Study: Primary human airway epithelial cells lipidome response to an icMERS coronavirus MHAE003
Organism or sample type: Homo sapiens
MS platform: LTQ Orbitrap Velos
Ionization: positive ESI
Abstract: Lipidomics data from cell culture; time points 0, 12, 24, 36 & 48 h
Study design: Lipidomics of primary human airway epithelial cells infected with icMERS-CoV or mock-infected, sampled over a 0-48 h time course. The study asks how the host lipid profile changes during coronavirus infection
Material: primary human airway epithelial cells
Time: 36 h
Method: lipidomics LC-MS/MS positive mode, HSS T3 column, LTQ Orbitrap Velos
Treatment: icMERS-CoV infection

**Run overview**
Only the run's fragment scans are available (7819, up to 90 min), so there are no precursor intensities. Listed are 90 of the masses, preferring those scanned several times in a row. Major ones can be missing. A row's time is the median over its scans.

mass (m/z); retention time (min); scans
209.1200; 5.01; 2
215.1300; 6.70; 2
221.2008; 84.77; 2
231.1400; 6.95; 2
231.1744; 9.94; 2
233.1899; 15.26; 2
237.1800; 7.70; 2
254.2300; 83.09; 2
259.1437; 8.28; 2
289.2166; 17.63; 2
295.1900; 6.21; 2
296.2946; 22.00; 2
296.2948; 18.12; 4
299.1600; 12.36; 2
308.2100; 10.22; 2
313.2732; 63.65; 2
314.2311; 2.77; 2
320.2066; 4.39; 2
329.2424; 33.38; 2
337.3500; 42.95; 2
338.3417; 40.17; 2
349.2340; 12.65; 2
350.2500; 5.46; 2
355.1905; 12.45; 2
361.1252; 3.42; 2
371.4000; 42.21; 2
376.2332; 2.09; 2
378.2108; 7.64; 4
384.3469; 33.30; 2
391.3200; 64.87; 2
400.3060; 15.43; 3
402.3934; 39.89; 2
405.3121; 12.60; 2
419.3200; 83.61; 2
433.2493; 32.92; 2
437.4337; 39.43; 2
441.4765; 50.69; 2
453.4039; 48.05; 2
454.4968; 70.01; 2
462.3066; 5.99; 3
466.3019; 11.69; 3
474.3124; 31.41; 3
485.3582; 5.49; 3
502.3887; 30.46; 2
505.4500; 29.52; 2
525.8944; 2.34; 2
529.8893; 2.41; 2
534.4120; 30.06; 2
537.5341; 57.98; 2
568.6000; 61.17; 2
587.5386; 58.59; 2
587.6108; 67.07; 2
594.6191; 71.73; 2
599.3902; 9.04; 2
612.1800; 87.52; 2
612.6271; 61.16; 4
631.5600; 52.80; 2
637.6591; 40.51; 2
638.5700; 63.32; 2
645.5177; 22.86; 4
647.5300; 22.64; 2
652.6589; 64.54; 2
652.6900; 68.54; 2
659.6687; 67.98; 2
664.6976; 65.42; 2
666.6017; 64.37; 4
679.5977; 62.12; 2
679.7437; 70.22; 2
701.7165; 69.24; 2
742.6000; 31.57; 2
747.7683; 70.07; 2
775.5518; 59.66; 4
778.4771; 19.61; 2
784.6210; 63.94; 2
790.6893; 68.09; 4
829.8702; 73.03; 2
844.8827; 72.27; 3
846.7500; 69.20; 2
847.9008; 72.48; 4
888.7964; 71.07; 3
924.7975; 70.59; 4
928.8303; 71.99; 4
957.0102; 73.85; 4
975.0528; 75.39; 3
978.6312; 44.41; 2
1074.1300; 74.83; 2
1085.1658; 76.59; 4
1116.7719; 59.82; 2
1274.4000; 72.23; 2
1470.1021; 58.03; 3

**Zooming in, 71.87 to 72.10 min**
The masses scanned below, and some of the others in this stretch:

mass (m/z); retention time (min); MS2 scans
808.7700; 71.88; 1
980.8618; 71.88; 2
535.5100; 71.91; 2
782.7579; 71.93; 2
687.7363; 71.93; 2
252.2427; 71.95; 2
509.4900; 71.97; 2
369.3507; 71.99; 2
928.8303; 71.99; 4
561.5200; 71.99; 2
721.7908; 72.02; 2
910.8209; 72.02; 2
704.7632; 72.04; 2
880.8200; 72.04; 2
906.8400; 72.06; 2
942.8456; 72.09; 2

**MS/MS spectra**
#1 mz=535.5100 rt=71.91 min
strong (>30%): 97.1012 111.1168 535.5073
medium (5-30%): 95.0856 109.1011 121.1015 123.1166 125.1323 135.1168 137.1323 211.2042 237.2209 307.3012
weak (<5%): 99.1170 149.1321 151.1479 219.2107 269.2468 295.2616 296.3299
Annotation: Best ion formula, uncertain: C35H67O3+.
Peaks:
- 95.0856 C7H11+
- 97.1012 C7H13+
- 99.1170 C7H15+
- 109.1011 C8H13+
- 111.1168 C8H15+
- 121.1015 C9H13+
- 123.1166 C9H15+
- 125.1323 C9H17+
- 135.1168 C10H15+
- 137.1323 C10H17+
- 149.1321 C11H17+
- 151.1479 C11H19+
- 211.2042 C14H27O+
- 219.2107 C16H27+
- 237.2209 C16H29O+
- 269.2468 C17H33O2+
- 295.2616 C19H35O2+
- 307.3012 C21H39O+
- 535.5073 C35H67O3+ (precursor)

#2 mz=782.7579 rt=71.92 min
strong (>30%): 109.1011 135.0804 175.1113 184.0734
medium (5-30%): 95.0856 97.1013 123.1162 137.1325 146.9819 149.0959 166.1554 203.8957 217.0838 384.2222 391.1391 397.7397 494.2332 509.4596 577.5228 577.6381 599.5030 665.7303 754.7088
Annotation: By mass alone: 137.1325 C10H17+, 109.1011 C8H13+, 97.1013 C7H13+, 95.0856 C7H11+.

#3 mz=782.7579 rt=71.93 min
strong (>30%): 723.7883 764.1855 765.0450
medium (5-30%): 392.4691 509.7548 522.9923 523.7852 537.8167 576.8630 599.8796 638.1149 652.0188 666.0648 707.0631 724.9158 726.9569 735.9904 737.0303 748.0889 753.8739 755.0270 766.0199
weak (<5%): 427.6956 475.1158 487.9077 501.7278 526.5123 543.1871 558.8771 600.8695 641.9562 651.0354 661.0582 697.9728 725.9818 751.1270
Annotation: Best ion formula, uncertain: C49H100NO5+. A better scan would help confirm this.

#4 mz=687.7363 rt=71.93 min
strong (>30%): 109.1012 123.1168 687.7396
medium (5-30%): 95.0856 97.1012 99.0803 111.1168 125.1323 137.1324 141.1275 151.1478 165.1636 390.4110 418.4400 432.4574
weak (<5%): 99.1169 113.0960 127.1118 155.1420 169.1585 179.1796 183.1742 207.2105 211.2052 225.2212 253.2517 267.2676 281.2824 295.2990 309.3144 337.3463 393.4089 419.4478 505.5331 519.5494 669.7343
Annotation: By mass alone: 165.1636 C12H21+, 151.1478 C11H19+, 137.1324 C10H17+, 125.1323 C9H17+, 123.1168 C9H15+, 111.1168 C8H15+, 109.1012 C8H13+, 99.1169 C7H15+, 97.1012 C7H13+, 95.0856 C7H11+. Ranked ion formulas (unconfirmed): C48H95O+, score 0.40.

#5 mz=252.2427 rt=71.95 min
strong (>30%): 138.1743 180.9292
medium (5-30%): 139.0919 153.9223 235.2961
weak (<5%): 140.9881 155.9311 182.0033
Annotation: Ion formula C15H30N3+; adduct and structure open. A better scan would help confirm this. Much of the strong signal is not assigned to this ion.

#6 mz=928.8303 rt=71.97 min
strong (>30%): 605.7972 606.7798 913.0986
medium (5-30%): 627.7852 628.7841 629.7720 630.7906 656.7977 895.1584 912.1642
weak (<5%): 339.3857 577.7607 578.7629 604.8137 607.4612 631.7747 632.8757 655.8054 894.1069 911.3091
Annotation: Best ion formula, uncertain: C59H110NO6+.

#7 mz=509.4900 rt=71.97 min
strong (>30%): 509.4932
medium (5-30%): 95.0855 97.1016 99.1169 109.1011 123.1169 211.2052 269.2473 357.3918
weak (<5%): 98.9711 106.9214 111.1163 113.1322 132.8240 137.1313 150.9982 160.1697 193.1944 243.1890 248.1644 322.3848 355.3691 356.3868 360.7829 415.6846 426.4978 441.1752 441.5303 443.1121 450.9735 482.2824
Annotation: Best ion formula, uncertain: C33H65O3+.
Peaks:
- 95.0855 C7H11+
- 97.1016 C7H13+
- 99.1169 C7H15+
- 109.1011 C8H13+
- 111.1163 C8H15+
- 113.1322 C8H17+
- 123.1169 C9H15+
- 137.1313 C10H17+
- 193.1944 C14H25+
- 211.2052 C14H27O+
- 269.2473 C17H33O2+
- 509.4932 C33H65O3+ (precursor)

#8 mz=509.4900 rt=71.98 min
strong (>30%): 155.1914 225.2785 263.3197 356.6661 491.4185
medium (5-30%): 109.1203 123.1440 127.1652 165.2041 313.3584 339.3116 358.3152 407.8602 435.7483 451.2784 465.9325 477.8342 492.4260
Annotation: Best ion formula, uncertain: C33H65O3+. A better scan would help confirm this.

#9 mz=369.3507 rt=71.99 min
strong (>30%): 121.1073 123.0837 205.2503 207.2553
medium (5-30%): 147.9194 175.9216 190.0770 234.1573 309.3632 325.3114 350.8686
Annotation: Ion formula C27H45+; adduct and structure open. A better scan would help confirm this. Much of the strong signal is not assigned to this ion.

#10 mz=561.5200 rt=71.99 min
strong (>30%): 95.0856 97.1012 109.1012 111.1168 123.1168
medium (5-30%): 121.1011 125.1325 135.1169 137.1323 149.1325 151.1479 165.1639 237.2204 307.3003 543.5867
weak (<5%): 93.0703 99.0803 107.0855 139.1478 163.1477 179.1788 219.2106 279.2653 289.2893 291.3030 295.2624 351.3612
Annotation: By mass alone: 165.1639 C12H21+, 151.1479 C11H19+, 149.1325 C11H17+, 137.1323 C10H17+, 135.1169 C10H15+, 125.1325 C9H17+, 123.1168 C9H15+, 121.1011 C9H13+, 111.1168 C8H15+, 109.1012 C8H13+, 97.1012 C7H13+, 95.0856 C7H11+. Ranked ion formulas (unconfirmed): C32H69N2O5+, score 0.33; C37H69O3+, score 0.26.

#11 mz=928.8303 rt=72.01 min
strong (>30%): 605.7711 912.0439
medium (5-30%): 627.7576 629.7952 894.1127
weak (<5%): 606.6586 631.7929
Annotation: Best ion formula, uncertain: C59H110NO6+.

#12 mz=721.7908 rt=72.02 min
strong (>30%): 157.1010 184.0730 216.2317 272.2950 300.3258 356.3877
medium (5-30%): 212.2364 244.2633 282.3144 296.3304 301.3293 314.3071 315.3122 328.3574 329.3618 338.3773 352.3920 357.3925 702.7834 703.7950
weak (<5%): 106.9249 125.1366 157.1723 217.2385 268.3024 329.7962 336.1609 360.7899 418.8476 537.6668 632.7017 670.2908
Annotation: By mass alone: 157.1010 C12H13+. Ranked ion formulas (unconfirmed): C48H101N2O+, score 0.10.

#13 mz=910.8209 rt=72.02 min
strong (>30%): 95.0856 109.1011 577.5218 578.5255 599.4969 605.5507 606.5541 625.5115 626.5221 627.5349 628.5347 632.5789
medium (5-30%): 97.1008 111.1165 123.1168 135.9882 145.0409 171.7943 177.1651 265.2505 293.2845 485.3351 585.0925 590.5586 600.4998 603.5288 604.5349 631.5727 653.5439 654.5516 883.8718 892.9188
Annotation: Best ion formula, uncertain: C59H108NO5+. Another ion of the same compound would help confirm this.
Peaks:
- 95.0856 C7H11+
- 97.1008 C7H13+
- 109.1011 C8H13+
- 111.1165 C8H15+
- 123.1168 C9H15+
- 293.2845 C20H37O+
- 600.4998 C38H66NO4+
- 605.5507 C39H73O4+
- 626.5221 C41H70O4+•
- 627.5349 C41H71O4+

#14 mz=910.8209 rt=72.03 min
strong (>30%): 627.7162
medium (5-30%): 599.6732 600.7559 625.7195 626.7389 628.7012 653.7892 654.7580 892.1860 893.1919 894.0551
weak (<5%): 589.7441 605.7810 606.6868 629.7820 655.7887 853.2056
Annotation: Best ion formula, uncertain: C59H108NO5+. A better scan would help confirm this.

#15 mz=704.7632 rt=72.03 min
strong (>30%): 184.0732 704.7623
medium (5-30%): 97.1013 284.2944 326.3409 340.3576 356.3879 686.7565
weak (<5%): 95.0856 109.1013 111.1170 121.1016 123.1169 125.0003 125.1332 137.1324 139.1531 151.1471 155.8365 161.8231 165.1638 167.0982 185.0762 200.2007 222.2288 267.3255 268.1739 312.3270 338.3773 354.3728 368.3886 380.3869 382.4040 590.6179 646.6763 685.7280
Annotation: Mass differences fit H2O to 686.7565. By mass alone: 137.1324 C10H17+, 123.1169 C9H15+, 111.1170 C8H15+, 109.1013 C8H13+, 97.1013 C7H13+, 95.0856 C7H11+.

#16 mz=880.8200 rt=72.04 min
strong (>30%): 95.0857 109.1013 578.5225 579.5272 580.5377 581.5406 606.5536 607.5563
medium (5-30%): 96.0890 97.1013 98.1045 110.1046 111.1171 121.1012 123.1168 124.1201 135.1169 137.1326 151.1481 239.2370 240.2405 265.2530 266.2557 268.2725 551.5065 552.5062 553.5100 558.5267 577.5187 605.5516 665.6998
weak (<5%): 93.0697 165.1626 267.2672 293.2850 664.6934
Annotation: By mass alone: 151.1481 C11H19+, 137.1326 C10H17+, 135.1169 C10H15+, 123.1168 C9H15+, 121.1012 C9H13+, 111.1171 C8H15+, 109.1013 C8H13+, 97.1013 C7H13+, 95.0857 C7H11+.

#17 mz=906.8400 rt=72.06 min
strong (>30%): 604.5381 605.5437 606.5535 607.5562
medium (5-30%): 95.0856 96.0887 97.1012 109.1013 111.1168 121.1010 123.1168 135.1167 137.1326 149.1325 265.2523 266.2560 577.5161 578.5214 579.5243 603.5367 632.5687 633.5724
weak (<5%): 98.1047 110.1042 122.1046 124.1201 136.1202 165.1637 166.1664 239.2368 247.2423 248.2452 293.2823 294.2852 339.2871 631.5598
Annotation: Best ion formula, uncertain: C57H112NO6+. A better scan would help confirm this.
Peaks:
- 95.0856 C7H11+
- 97.1012 C7H13+
- 109.1013 C8H13+
- 111.1168 C8H15+
- 121.1010 C9H13+
- 123.1168 C9H15+
- 135.1167 C10H15+
- 137.1326 C10H17+
- 149.1325 C11H17+
- 247.2423 C18H31+
- 265.2523 C18H33O+
- 293.2823 C20H37O+
- 577.5161 C37H69O4+
- 604.5381 C39H72O4+•
- 633.5724 C40H75NO4+•

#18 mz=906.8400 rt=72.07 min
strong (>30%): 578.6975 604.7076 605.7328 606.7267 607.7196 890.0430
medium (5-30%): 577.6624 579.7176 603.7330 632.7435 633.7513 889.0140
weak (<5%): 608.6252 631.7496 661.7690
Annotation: Best ion formula, uncertain: C57H112NO6+. A better scan would help confirm this.

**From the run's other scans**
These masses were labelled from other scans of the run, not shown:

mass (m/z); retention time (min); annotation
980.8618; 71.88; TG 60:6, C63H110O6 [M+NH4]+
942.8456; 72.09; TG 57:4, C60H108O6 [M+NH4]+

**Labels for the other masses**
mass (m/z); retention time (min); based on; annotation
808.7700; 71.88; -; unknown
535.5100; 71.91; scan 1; tentatively C35H67O3+
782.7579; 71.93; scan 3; tentatively C49H100NO5+
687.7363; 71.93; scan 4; unknown
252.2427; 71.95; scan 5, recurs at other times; probably C15H30N3+ (the spectrum may be mixed) (perhaps background, or a peak's tail)
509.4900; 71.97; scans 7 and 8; tentatively C33H65O3+
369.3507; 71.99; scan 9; probably C27H45+ (the spectrum may be mixed)
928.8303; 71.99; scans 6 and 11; tentatively C59H110NO6+
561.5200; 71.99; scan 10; unknown
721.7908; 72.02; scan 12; unknown
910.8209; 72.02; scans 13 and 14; tentatively C59H108NO5+
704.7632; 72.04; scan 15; unknown
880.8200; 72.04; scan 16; unknown
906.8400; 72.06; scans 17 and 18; tentatively C57H112NO6+